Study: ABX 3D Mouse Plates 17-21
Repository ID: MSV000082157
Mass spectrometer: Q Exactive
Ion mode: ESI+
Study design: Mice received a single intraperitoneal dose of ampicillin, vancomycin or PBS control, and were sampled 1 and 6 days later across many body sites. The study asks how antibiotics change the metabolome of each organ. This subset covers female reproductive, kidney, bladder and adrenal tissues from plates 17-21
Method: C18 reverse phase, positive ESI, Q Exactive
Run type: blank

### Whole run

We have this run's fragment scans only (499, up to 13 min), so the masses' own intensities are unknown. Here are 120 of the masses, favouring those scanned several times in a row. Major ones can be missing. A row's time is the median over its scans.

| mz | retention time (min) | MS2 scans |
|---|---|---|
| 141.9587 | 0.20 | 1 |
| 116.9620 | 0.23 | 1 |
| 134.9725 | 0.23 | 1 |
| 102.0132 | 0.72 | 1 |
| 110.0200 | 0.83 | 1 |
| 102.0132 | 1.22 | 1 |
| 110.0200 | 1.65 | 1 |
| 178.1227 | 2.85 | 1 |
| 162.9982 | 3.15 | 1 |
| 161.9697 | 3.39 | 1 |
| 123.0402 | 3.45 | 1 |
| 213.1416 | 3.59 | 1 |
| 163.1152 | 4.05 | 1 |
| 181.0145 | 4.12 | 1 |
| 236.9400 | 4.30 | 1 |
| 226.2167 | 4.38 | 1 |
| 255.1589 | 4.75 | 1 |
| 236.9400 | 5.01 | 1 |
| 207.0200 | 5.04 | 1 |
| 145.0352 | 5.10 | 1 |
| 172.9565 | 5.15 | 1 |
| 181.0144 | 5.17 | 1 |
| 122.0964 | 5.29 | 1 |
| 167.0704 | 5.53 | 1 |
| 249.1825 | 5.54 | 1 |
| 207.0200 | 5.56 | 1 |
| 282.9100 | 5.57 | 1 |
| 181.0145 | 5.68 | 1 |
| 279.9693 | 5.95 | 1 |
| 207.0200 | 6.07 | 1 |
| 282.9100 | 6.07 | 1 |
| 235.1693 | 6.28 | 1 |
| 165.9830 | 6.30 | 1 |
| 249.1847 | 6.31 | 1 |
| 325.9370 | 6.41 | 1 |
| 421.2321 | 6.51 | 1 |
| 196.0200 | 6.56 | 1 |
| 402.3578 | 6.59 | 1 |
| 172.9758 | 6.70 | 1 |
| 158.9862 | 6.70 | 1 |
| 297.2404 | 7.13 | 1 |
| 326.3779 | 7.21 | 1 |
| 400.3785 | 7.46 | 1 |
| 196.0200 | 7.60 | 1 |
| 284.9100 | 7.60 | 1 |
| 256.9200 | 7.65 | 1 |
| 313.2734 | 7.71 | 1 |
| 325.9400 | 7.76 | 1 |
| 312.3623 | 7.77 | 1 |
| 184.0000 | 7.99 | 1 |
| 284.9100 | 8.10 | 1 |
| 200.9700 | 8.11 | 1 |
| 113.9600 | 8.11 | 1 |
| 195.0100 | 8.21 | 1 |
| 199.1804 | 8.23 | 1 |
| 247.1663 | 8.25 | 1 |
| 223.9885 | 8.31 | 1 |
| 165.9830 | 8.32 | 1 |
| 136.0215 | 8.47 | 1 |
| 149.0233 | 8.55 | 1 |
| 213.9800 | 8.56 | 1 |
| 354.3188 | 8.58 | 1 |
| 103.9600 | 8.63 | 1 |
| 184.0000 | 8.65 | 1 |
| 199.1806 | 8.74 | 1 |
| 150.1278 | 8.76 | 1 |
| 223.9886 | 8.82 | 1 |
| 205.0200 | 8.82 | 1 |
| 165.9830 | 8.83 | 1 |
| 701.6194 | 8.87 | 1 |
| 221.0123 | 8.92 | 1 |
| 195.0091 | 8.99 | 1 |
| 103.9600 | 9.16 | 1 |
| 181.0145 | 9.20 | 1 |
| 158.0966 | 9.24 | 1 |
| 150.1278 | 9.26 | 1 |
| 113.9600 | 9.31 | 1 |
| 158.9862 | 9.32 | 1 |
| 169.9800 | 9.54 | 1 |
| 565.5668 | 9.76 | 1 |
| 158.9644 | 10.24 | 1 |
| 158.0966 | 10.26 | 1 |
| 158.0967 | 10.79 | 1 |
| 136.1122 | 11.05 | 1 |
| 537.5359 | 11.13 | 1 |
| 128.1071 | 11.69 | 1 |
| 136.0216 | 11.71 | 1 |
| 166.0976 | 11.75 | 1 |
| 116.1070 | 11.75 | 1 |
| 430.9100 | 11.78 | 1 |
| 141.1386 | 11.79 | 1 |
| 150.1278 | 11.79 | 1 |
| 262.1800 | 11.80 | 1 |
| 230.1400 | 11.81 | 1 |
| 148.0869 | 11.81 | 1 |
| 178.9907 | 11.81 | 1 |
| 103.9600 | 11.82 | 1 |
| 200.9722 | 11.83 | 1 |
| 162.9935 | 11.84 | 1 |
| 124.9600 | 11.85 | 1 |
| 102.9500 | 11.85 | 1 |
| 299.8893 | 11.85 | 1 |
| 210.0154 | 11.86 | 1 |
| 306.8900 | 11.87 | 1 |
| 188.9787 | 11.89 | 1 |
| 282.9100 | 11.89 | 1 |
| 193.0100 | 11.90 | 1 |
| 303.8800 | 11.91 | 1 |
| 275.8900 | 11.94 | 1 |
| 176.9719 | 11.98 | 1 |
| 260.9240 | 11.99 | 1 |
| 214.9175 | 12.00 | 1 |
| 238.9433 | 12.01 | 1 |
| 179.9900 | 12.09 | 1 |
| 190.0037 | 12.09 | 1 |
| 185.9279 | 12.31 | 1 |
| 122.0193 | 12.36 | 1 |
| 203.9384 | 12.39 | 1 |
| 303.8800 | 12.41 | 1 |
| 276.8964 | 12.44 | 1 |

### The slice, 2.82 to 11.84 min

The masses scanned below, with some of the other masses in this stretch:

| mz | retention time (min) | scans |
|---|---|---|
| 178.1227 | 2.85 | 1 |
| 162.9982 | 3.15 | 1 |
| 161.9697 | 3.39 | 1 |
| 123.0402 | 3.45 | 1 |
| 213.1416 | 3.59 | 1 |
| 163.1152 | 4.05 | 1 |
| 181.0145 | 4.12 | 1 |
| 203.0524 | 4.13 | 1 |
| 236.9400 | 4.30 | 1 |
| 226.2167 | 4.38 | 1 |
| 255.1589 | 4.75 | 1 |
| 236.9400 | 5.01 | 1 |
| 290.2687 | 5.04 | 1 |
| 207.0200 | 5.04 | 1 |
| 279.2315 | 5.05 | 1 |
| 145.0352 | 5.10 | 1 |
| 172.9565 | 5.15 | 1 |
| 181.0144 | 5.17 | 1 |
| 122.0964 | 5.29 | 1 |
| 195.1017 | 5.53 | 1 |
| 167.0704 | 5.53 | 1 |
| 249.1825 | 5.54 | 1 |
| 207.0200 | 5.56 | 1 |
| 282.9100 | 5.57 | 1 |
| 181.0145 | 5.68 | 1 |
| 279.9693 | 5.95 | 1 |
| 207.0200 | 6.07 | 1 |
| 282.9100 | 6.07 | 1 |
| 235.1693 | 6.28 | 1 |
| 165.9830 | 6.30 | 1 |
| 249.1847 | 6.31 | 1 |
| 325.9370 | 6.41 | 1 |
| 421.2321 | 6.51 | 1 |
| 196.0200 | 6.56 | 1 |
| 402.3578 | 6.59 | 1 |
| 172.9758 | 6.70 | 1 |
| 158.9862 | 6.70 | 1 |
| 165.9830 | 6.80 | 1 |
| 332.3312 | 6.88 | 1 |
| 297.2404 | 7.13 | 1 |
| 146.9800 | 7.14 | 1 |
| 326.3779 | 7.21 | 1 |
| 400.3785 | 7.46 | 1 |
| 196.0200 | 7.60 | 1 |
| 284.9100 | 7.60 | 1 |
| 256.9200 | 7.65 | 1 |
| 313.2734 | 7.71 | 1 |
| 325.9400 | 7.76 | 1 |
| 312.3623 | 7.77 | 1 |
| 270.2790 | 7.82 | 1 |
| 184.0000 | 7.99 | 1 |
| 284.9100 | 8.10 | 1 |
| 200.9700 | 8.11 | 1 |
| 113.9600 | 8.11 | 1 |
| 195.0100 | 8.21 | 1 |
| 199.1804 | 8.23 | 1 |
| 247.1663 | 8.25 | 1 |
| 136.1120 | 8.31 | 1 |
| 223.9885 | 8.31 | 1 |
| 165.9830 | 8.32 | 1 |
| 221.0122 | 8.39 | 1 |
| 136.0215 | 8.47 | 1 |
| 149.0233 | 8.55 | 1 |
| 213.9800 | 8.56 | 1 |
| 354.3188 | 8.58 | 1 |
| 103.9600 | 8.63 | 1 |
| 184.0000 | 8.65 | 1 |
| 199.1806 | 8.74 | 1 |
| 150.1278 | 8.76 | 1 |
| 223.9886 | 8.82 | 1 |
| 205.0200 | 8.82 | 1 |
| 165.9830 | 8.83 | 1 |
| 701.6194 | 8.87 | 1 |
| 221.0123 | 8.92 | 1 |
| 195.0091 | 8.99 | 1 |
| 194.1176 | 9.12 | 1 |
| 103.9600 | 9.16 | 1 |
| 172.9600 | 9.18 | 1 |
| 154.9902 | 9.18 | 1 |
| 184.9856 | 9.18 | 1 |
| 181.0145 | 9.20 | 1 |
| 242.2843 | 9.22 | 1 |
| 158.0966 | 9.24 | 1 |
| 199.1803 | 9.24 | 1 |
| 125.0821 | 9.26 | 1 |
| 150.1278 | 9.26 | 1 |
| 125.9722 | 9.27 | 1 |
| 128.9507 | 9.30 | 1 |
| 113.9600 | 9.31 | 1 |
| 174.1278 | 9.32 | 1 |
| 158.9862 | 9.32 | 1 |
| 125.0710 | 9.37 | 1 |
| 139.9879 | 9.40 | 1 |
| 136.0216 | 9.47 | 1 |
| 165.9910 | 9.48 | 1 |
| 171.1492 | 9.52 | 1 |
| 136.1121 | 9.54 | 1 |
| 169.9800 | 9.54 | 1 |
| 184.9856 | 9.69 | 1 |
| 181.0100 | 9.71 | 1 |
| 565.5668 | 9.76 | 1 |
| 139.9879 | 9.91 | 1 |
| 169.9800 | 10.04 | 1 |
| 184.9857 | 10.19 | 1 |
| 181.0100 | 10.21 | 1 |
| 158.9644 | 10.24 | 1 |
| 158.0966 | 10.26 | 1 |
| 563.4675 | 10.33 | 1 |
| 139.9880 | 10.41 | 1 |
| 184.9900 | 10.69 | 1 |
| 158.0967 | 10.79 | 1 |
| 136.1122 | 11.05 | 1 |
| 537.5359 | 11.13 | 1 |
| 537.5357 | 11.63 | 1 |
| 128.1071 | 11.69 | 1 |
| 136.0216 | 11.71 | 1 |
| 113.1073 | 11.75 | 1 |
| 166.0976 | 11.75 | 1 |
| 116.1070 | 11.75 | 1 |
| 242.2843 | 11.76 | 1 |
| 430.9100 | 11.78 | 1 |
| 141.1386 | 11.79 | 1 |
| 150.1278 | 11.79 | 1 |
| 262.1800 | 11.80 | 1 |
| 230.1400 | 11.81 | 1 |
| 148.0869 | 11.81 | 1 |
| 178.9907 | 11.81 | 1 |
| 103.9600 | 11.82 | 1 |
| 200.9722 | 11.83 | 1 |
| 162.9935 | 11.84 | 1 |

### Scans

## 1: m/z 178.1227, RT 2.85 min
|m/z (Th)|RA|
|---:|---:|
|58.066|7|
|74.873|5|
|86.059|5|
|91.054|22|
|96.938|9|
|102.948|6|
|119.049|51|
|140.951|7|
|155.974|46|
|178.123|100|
Ion formula C11H16NO+; adduct and structure open.
Peak formulas, by exact mass: 58.066 = C3H8N+ (C8H8O lost) | 91.054 = C7H7+ (C4H9NO lost) | 119.049 = C8H7O+ (C3H9N lost) | 178.123 = C11H16NO+ precursor
Candidates for C11H16NO [M]+, with the chance of each: trimethyl(phenacyl)azanium, C[N+](C)(C)CC(=O)c1ccccc1 (23%) | (3-formylphenyl)methyl-trimethylazanium, C[N+](C)(C)Cc1cccc(C=O)c1 (18%) | (2-formylphenyl)methyl-trimethylazanium, C[N+](C)(C)Cc1ccccc1C=O (17%) | (4-formylphenyl)methyl-trimethylazanium, C[N+](C)(C)Cc1ccc(C=O)cc1 (4%) | other (38%)

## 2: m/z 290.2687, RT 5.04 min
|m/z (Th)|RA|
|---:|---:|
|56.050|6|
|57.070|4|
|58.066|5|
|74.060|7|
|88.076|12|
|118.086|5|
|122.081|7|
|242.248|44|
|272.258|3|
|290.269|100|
Ion C16H36NO3+, likely [M+H]+ of C16H35NO3; structure open. Likely class: Organonitrogen compounds.
Peak formulas, by exact mass: 56.050 = C3H6N+ | 57.070 = C4H9+ | 58.066 = C3H8N+ | 74.060 = C3H8NO+ | 88.076 = C4H10NO+ | 118.086 = C5H12NO2+ (C11H24O lost) | 122.081 = C4H12NO3+ (C12H24 lost) | 242.248 = C15H32NO+ (CH4O2 lost) | 272.258 = C16H34NO2+ (H2O lost) | 290.269 = C16H36NO3+ precursor
Candidates for C16H35NO3 [M+H]+, with the chance of each: N,N-bis(2-hydroxyethyl)dodecan-1-amine oxide, CCCCCCCCCCCC[N+]([O-])(CCO)CCO (49%) | other (51%)

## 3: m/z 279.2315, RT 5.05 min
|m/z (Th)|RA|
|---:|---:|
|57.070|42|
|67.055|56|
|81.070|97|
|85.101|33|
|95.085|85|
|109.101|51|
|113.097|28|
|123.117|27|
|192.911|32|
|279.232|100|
Ion formula C18H31O2+; adduct and structure open. Likely class: Fatty Acyls.
Peak formulas, by exact mass: 57.070 = C4H9+ | 67.055 = C5H7+ | 81.070 = C6H9+ (C12H22O2 lost) | 85.101 = C6H13+ (C12H18O2 lost) | 95.085 = C7H11+ (C11H20O2 lost) | 109.101 = C8H13+ (C10H18O2 lost) | 113.097 = C7H13O+ (C11H18O lost) | 123.117 = C9H15+ (C9H16O2 lost) | 279.232 = C18H31O2+ precursor

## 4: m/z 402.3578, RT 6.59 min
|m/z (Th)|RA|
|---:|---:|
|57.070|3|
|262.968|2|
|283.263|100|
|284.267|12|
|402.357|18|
Ion formula C23H48NO4+; adduct and structure open.
Peak formulas, by exact mass: 283.263 = C18H35O2+ (C5H13NO2 lost) | 402.357 = C23H48NO4+ precursor

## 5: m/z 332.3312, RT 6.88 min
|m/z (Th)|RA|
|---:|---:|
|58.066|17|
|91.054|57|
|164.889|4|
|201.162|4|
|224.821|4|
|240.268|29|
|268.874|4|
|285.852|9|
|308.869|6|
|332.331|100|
[M]+ of C23H42N: Benzyl-dimethyl-tetradecylammonium, CCCCCCCCCCCCCC[N+](C)(C)Cc1ccccc1, or an isomer much like it. Likely class: Benzene and substituted derivatives.
Peak formulas, by exact mass: 58.066 = C3H8N+ | 91.054 = C7H7+ | 240.268 = C16H34N+ (C7H8 lost) | 332.331 = C23H42N+ precursor

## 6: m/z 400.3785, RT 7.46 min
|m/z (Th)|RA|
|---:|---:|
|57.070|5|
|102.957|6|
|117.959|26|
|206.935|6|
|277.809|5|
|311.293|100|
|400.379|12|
Ion formula C24H50NO3+; adduct and structure open.
Peak formulas, by exact mass: 57.070 = C4H9+ | 311.293 = C20H39O2+ (C4H11NO lost) | 400.379 = C24H50NO3+ precursor
Candidates for C24H50NO3 [M]+, with the chance of each: 2-hydroxyethyl-dimethyl-(2-octadecanoyloxyethyl)azanium, CCCCCCCCCCCCCCCCCC(=O)OCC[N+](C)(C)CCO (40%) | other (60%)

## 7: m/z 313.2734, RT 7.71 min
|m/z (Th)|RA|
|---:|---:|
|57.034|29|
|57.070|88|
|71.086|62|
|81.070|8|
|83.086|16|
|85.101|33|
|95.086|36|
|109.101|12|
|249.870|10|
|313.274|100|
Ion formula C19H37O3+; adduct and structure open. Likely class: Glycerolipids.
Peak formulas, by exact mass: 57.034 = C3H5O+ | 57.070 = C4H9+ | 71.086 = C5H11+ | 81.070 = C6H9+ | 83.086 = C6H11+ | 85.101 = C6H13+ | 95.086 = C7H11+ | 109.101 = C8H13+ | 313.274 = C19H37O3+ precursor

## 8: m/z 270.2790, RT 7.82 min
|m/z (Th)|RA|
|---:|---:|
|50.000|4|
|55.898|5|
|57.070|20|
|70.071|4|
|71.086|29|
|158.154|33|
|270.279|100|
Ion C17H36NO+, likely [M+H]+ of C17H35NO; structure open.
Peak formulas, by exact mass: 57.070 = C4H9+ | 71.086 = C5H11+ (C12H25NO lost) | 158.154 = C9H20NO+ (C8H16 lost) | 270.279 = C17H36NO+ precursor
Candidates for C17H35NO [M+H]+, with the chance of each: N,N-bis(2-ethylhexyl)formamide, CCCCC(CC)CN(C=O)CC(CC)CCCC (28%) | N,N-dioctylformamide, CCCCCCCCN(C=O)CCCCCCCC (6%) | N-octylnonanamide, CCCCCCCCNC(=O)CCCCCCCC (4%) | other (62%)

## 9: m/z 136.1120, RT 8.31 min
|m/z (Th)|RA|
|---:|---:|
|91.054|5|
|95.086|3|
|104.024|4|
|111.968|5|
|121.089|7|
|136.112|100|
Ion formula C9H14N+; adduct and structure open.
Peak formulas, by exact mass: 91.054 = C7H7+ (C2H7N lost) | 95.086 = C7H11+ (C2H3N lost) | 121.089 = C8H11N+• | 136.112 = C9H14N+ precursor

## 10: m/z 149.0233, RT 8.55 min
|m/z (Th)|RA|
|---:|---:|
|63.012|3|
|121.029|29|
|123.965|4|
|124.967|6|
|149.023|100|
Ion formula C8H5O3+; adduct and structure open.
Peak formulas, by exact mass: 121.029 = C7H5O2+ (CO lost) | 149.023 = C8H5O3+ precursor

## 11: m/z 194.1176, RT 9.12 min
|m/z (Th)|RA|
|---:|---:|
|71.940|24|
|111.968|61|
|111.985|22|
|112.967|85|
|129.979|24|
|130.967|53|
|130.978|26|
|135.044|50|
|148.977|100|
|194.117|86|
Best ion formula, uncertain: C11H16NO2+. Some main peaks are unassigned, so the spectrum may be mixed.

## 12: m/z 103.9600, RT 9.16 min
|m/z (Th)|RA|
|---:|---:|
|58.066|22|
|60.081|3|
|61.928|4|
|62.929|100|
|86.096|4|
Reads as inorganic or metal-containing ion. A better scan would help confirm this.

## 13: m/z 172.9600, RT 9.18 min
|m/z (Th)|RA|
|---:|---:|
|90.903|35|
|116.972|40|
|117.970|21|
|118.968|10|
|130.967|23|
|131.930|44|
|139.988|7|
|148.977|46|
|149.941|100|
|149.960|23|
Reads as inorganic or metal-containing ion.

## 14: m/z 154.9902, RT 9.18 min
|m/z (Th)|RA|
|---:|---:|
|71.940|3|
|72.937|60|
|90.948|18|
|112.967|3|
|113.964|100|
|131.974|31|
Reads as inorganic or metal-containing ion.

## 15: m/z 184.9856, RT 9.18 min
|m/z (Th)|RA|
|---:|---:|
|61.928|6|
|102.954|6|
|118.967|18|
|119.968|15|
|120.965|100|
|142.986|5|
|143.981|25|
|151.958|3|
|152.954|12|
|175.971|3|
Reads as inorganic or metal-containing ion.

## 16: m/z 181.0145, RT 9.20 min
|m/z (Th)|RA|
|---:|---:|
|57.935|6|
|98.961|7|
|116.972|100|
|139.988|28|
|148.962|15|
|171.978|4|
Reads as inorganic or metal-containing ion.

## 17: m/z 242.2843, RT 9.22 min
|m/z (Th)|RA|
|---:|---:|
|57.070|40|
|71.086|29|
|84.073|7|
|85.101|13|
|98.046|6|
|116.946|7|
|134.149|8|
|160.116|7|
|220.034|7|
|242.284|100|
Ion formula C16H36N+; adduct and structure open. Likely class: Organonitrogen compounds. A better scan would help confirm this.
Peak formulas, by exact mass: 57.070 = C4H9+ (C12H27N lost) | 71.086 = C5H11+ (C11H25N lost) | 85.101 = C6H13+ (C10H23N lost) | 242.284 = C16H36N+ precursor

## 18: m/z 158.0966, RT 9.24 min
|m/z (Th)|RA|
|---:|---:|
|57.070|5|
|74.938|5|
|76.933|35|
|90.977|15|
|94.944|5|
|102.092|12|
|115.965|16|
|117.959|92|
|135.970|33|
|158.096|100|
Reads as inorganic or metal-containing ion.

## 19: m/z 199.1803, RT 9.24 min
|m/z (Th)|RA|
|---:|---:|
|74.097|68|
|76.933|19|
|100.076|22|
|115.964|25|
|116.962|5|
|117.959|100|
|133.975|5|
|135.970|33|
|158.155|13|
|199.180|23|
Ion C11H23N2O+, likely [M+H]+ of C11H22N2O; structure open. Some main peaks are unassigned, so the spectrum may be mixed.

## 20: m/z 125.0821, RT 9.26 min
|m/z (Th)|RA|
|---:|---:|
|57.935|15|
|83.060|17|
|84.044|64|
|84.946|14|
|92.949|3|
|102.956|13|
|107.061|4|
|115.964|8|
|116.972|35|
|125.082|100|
Best ion formula, uncertain: C5H9N4+.

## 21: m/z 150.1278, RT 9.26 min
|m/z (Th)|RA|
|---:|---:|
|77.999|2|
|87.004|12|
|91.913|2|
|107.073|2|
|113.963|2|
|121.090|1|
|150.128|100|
Best ion formula, uncertain: C10H16N+.

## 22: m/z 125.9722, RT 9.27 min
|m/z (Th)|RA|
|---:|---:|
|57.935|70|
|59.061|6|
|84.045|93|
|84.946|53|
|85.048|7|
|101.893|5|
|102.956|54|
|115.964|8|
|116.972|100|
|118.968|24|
Reads as inorganic or metal-containing ion.

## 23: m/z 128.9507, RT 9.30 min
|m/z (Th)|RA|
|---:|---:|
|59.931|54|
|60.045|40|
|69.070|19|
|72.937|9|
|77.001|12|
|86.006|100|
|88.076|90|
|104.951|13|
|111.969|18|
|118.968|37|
Reads as inorganic or metal-containing ion. A better scan would help confirm this.

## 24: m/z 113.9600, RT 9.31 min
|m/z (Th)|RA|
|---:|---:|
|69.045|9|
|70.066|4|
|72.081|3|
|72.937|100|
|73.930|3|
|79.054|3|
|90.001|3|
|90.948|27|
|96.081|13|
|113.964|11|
Reads as inorganic or metal-containing ion.

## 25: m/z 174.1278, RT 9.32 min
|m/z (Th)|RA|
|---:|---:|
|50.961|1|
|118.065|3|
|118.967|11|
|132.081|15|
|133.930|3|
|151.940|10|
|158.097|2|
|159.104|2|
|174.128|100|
Ion C12H16N+, likely [M+H]+ of C12H15N; structure open.

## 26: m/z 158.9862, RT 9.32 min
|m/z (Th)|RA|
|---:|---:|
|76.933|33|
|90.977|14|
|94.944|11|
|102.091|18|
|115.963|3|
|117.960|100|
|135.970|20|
Reads as inorganic or metal-containing ion.

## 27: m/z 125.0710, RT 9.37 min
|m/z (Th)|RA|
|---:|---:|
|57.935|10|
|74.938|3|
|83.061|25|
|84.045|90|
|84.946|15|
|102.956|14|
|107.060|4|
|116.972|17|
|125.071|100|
Ion formula C6H9N2O+; adduct and structure open.
Peak formulas, by exact mass: 83.061 = C4H7N2+ (C2H2O lost) | 84.045 = C4H6NO+ (C2H3N lost) | 107.060 = C6H7N2+ (H2O lost) | 125.071 = C6H9N2O+ precursor

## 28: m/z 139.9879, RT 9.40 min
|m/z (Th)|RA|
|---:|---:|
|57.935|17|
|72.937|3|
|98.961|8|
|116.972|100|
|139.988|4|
Reads as inorganic or metal-containing ion.

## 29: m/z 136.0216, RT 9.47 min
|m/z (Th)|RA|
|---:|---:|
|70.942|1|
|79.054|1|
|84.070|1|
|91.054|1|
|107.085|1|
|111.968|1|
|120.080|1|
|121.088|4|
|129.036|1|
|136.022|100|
Best ion formula, uncertain: C7H6NS+. A better scan would help confirm this.

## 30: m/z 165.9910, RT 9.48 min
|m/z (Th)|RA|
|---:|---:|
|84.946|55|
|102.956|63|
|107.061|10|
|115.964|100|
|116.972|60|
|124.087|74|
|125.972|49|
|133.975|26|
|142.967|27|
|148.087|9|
Reads as inorganic or metal-containing ion.

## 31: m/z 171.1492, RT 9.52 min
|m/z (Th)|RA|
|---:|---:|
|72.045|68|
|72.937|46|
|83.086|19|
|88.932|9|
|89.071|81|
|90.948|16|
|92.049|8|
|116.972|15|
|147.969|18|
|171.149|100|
[M+H]+ of C9H18N2O; best candidate, uncertain: 3-Cyclohexyl-1,1-dimethylurea, CN(C)C(=O)NC1CCCCC1.
Peak formulas, by exact mass: 72.045 = C3H6NO+ (C6H13N lost) | 83.086 = C6H11+ (C3H8N2O lost) | 89.071 = C3H9N2O+ (C6H10 lost) | 92.049 = C6H6N+ | 171.149 = C9H19N2O+ precursor
Candidates for C9H18N2O [M+H]+, with the chance of each: 3-Cyclohexyl-1,1-dimethylurea, CN(C)C(=O)NC1CCCCC1 (58%) | other (42%)

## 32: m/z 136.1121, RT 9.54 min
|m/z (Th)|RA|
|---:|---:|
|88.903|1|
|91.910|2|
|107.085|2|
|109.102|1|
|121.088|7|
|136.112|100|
Ion formula C9H14N+; adduct and structure open.
Peak formulas, by exact mass: 107.085 = C8H11+ (CH3N lost) | 109.102 = C8H13+ (HCN lost) | 121.088 = C8H11N+• | 136.112 = C9H14N+ precursor

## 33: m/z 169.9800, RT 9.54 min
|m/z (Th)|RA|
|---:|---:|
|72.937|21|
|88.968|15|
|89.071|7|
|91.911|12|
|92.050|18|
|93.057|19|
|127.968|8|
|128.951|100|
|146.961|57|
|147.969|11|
Reads as inorganic or metal-containing ion.

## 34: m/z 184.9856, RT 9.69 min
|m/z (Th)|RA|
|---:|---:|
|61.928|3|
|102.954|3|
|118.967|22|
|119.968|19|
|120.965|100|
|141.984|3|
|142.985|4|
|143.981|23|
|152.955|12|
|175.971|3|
Reads as inorganic or metal-containing ion.

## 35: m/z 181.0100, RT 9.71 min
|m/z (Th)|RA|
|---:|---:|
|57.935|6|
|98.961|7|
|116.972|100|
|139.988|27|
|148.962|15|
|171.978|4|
Reads as inorganic or metal-containing ion.

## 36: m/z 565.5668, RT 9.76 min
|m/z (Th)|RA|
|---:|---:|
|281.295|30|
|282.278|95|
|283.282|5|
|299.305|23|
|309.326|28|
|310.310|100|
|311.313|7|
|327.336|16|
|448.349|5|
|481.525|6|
[M+H]+ of C36H72N2O2; probably N-[2-(hexadecanoylamino)ethyl]octadecanamide, CCCCCCCCCCCCCCCCCC(=O)NCCNC(=O)CCCCCCCCCCCCCCC or a near isomer. Likely class: Fatty Acyls.
Peak formulas, by exact mass: 281.295 = C18H37N2+ | 282.278 = C18H36NO+ | 299.305 = C18H39N2O+ | 309.326 = C20H41N2+ | 310.310 = C20H40NO+ | 327.336 = C20H43N2O+

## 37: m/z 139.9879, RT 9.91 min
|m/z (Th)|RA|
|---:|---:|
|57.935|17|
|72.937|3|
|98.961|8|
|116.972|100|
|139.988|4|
Reads as inorganic or metal-containing ion.

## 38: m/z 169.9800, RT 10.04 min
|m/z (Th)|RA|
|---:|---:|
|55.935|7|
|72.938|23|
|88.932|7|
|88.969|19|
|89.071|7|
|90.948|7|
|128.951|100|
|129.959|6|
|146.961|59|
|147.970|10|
Reads as inorganic or metal-containing ion.

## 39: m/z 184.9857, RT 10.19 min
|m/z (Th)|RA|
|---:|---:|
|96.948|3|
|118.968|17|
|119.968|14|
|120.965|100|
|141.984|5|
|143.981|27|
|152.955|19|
Reads as inorganic or metal-containing ion.

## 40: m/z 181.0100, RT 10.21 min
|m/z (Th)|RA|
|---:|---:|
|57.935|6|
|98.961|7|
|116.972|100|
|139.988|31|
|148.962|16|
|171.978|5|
Reads as inorganic or metal-containing ion.

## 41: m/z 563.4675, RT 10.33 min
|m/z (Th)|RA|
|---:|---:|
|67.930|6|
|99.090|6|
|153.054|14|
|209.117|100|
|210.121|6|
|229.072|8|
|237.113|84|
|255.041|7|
Ion formula C35H63O5+; adduct and structure open.
Peak formulas, by exact mass: 153.054 = C8H9O3+ | 209.117 = C12H17O3+ | 237.113 = C13H17O4+

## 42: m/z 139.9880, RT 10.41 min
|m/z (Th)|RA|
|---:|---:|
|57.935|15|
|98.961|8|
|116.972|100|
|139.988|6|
Reads as inorganic or metal-containing ion.

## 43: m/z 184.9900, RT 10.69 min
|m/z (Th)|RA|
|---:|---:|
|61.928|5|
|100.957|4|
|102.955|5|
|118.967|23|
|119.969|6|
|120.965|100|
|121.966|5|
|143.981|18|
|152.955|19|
Reads as inorganic or metal-containing ion.

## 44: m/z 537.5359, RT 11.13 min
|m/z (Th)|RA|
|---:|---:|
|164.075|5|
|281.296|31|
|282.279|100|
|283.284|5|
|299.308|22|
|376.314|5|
Ion C34H69N2O2+, likely [M+H]+ of C34H68N2O2; structure open.
Peak formulas, by exact mass: 281.296 = C18H37N2+ | 282.279 = C18H36NO+
Candidates for C34H68N2O2 [M+H]+, with the chance of each: N-[2-(hexadecanoylamino)ethyl]hexadecanamide, CCCCCCCCCCCCCCCC(=O)NCCNC(=O)CCCCCCCCCCCCCCC (58%) | other (42%)

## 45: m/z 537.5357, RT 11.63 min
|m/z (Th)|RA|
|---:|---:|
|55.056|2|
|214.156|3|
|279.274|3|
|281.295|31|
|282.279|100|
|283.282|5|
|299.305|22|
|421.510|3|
Ion C34H69N2O2+, likely [M+H]+ of C34H68N2O2; structure open. Likely class: Fatty Acyls.
Peak formulas, by exact mass: 281.295 = C18H37N2+ | 282.279 = C18H36NO+ | 299.305 = C18H39N2O+
Candidates for C34H68N2O2 [M+H]+, with the chance of each: N-[2-(hexadecanoylamino)ethyl]hexadecanamide, CCCCCCCCCCCCCCCC(=O)NCCNC(=O)CCCCCCCCCCCCCCC (58%) | other (42%)

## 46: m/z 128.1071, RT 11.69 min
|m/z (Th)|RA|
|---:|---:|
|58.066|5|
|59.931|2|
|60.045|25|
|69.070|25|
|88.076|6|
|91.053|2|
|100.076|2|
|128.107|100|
Ion formula C7H14NO+; adduct and structure open.
Peak formulas, by exact mass: 58.066 = C3H8N+ (C4H6O lost) | 60.045 = C2H6NO+ (C5H8 lost) | 69.070 = C5H9+ (C2H5NO lost) | 88.076 = C4H10NO+ (C3H4 lost) | 100.076 = C5H10NO+ (C2H4 lost) | 128.107 = C7H14NO+ precursor
Candidates for C7H13NO [M+H]+, with the chance of each: N-cyclopentylacetamide, CC(=O)NC1CCCC1 (17%) | 2,4,4-trimethyl-5,6-dihydro-1,3-oxazine, CC1=NC(C)(C)CCO1 (4%) | other (79%)

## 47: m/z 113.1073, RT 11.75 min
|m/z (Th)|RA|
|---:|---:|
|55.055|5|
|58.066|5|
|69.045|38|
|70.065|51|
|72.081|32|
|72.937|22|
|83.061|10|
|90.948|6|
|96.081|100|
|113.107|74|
Ion formula C6H13N2+; adduct and structure open.
Peak formulas, by exact mass: 55.055 = C4H7+ (C2H6N2 lost) | 58.066 = C3H8N+ (C3H5N lost) | 69.045 = C3H5N2+ (C3H8 lost) | 70.065 = C4H8N+ (C2H5N lost) | 72.081 = C4H10N+ (C2H3N lost) | 83.061 = C4H7N2+ (C2H6 lost) | 96.081 = C6H10N+ (NH3 lost) | 113.107 = C6H13N2+ precursor

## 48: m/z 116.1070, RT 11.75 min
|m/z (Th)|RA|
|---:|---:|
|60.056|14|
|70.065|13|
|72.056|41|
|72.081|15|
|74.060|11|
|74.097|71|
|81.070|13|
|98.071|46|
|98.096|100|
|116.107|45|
Ion formula C6H14NO+; adduct and structure open.
Peak formulas, by exact mass: 70.065 = C4H8N+ (C2H6O lost) | 72.081 = C4H10N+ (C2H4O lost) | 74.060 = C3H8NO+ (C3H6 lost) | 74.097 = C4H12N+ (C2H2O lost) | 81.070 = C6H9+ (H2O + NH3 lost) | 98.096 = C6H12N+ (H2O lost) | 116.107 = C6H14NO+ precursor

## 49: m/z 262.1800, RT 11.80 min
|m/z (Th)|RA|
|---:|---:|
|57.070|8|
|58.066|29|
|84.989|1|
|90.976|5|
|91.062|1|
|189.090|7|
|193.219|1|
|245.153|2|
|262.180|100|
Ion formula C16H24NO2+; adduct and structure open.
Peak formulas, by exact mass: 57.070 = C4H9+ | 58.066 = C3H8N+ | 189.090 = C12H13O2+ (C4H11N lost) | 245.153 = C16H21O2+ (NH3 lost) | 262.180 = C16H24NO2+ precursor

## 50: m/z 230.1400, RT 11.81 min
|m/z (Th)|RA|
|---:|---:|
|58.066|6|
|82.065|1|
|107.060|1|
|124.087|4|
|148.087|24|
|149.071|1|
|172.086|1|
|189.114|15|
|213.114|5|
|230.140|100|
Ion formula C12H16N5+; adduct and structure open. Likely class: Diazines.
Peak formulas, by exact mass: 58.066 = C3H8N+ (C9H8N4 lost) | 82.065 = C5H8N+ (C7H8N4 lost) | 107.060 = C6H7N2+ (C6H9N3 lost) | 124.087 = C6H10N3+ (C6H6N2 lost) | 148.087 = C8H10N3+ (C4H6N2 lost) | 172.086 = C10H10N3+ (C2H6N2 lost) | 189.114 = C10H13N4+ (C2H3N lost) | 213.114 = C12H13N4+ (NH3 lost) | 230.140 = C12H16N5+ precursor

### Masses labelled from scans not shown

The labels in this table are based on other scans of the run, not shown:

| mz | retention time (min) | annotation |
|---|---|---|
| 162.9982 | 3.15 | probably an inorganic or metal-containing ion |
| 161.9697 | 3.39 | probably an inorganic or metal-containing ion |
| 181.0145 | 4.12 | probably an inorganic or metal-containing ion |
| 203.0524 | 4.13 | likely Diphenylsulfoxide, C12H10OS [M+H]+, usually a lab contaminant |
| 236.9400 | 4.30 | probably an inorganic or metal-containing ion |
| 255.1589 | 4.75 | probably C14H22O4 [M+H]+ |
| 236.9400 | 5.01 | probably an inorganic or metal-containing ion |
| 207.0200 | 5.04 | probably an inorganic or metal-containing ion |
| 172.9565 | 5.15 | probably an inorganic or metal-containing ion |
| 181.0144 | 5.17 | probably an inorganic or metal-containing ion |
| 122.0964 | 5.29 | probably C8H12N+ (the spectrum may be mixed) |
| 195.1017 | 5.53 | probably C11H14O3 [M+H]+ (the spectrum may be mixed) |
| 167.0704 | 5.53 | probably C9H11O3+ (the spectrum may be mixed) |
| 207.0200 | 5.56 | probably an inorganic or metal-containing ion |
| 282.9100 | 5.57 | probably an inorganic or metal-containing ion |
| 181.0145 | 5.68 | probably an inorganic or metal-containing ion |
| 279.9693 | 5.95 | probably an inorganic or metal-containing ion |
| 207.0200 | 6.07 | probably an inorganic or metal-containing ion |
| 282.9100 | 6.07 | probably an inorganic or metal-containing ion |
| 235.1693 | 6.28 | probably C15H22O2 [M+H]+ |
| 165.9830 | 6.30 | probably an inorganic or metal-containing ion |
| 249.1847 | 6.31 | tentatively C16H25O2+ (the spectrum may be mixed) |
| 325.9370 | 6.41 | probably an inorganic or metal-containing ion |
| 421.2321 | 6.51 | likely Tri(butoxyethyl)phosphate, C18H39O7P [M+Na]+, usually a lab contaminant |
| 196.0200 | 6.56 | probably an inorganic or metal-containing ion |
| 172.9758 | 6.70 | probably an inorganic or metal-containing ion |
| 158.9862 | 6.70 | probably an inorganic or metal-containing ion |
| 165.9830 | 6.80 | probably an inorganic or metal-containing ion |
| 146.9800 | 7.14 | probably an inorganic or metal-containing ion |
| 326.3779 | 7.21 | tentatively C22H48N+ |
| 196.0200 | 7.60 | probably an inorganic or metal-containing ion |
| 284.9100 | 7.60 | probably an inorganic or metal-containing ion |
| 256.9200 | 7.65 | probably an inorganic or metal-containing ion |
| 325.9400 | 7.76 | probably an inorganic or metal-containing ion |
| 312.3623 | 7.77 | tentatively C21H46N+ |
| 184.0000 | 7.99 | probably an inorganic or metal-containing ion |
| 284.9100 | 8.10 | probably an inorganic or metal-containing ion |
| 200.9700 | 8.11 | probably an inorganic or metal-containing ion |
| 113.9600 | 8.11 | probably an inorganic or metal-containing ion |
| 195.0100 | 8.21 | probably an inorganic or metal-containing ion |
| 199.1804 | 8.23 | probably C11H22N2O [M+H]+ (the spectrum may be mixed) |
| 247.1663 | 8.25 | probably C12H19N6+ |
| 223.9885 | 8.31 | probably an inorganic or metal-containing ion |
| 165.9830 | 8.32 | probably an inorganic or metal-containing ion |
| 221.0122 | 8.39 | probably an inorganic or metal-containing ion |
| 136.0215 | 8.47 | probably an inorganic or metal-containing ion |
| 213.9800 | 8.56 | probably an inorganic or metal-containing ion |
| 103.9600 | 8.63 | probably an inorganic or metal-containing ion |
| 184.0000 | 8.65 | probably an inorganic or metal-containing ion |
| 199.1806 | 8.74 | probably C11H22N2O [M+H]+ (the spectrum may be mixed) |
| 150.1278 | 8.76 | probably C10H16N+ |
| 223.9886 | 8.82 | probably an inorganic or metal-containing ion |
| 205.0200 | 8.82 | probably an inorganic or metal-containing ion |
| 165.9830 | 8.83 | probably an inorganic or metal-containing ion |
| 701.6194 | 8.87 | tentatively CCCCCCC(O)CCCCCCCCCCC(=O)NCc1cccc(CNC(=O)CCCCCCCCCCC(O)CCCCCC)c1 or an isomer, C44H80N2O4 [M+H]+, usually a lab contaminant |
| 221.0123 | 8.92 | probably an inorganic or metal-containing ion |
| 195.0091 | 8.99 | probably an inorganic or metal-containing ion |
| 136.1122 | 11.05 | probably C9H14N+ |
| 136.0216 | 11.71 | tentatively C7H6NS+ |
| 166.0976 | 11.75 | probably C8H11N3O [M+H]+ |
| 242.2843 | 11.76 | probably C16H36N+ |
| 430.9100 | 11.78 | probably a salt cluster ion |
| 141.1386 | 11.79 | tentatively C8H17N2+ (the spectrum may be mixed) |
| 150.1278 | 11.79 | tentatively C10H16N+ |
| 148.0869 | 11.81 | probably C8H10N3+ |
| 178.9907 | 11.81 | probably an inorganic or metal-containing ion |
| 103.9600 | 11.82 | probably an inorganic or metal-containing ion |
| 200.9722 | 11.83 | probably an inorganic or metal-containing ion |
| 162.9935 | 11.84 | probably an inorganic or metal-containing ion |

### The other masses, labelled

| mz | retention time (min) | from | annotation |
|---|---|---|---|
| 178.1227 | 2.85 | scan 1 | C11H16NO+ |
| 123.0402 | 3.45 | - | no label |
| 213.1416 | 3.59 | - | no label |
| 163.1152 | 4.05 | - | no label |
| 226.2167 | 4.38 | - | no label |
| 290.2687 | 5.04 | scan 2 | probably C16H35NO3 [M+H]+ |
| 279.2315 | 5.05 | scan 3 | C18H31O2+ |
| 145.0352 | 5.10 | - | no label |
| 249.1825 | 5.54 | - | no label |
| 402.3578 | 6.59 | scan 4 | C23H48NO4+ |
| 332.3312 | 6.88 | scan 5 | Benzyl-dimethyl-tetradecylammonium or an isomer, C23H42N [M]+, usually a lab contaminant |
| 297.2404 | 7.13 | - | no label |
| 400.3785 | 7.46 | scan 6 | C24H50NO3+ |
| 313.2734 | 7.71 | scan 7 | C19H37O3+ |
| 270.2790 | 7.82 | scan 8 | probably C17H35NO [M+H]+ |
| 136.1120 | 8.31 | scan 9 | C9H14N+ |
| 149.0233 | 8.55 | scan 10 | C8H5O3+ |
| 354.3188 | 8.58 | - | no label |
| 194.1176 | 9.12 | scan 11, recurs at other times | tentatively C11H16NO2+ (the spectrum may be mixed) (perhaps background, or a peak's tail) |
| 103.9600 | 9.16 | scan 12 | probably an inorganic or metal-containing ion |
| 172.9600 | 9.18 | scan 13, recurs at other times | probably an inorganic or metal-containing ion (perhaps background, or a peak's tail) |
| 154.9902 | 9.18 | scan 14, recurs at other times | probably an inorganic or metal-containing ion (perhaps background, or a peak's tail) |
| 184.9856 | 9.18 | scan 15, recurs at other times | probably an inorganic or metal-containing ion (perhaps background, or a peak's tail) |
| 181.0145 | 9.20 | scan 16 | probably an inorganic or metal-containing ion |
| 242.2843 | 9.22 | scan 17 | probably C16H36N+ |
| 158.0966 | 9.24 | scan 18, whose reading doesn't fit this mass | no label |
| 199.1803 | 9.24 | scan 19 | probably C11H22N2O [M+H]+ (the spectrum may be mixed) |
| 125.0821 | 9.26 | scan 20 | tentatively C5H9N4+ |
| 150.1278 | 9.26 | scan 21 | tentatively C10H16N+ |
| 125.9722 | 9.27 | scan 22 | probably an inorganic or metal-containing ion |
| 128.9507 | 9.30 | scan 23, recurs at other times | probably an inorganic or metal-containing ion (perhaps background, or a peak's tail) |
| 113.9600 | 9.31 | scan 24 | probably an inorganic or metal-containing ion |
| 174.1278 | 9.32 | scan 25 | probably C12H15N [M+H]+ |
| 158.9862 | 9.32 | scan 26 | probably an inorganic or metal-containing ion |
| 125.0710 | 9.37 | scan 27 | C6H9N2O+ |
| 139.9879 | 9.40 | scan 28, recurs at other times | probably an inorganic or metal-containing ion (perhaps background, or a peak's tail) |
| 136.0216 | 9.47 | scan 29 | tentatively C7H6NS+ |
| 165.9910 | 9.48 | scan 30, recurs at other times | probably an inorganic or metal-containing ion (perhaps background, or a peak's tail) |
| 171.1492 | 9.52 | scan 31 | tentatively 3-Cyclohexyl-1,1-dimethylurea, C9H18N2O [M+H]+ |
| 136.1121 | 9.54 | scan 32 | C9H14N+ |
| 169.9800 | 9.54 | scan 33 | probably an inorganic or metal-containing ion |
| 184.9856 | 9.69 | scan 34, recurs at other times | probably an inorganic or metal-containing ion (perhaps background, or a peak's tail) |
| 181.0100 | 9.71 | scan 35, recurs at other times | probably an inorganic or metal-containing ion (perhaps background, or a peak's tail) |
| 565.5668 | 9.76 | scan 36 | likely N-[2-(hexadecanoylamino)ethyl]octadecanamide or an isomer, C36H72N2O2 [M+H]+, usually a lab contaminant |
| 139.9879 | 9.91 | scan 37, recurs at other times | probably an inorganic or metal-containing ion (perhaps background, or a peak's tail) |
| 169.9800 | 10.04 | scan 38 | probably an inorganic or metal-containing ion |
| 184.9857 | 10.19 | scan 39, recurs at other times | probably an inorganic or metal-containing ion (perhaps background, or a peak's tail) |
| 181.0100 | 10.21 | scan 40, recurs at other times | probably an inorganic or metal-containing ion (perhaps background, or a peak's tail) |
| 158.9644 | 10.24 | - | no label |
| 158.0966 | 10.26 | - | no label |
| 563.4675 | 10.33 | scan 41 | C35H63O5+ |
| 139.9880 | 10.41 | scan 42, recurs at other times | probably an inorganic or metal-containing ion (perhaps background, or a peak's tail) |
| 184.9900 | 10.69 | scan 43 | probably an inorganic or metal-containing ion |
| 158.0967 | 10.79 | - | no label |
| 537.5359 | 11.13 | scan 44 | probably C34H68N2O2 [M+H]+ |
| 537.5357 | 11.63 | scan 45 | probably C34H68N2O2 [M+H]+ |
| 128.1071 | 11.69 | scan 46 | C7H14NO+ |
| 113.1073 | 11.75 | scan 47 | C6H13N2+ |
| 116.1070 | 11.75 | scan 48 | C6H14NO+ |
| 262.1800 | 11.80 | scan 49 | C16H24NO2+ |
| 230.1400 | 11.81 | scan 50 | C12H16N5+ |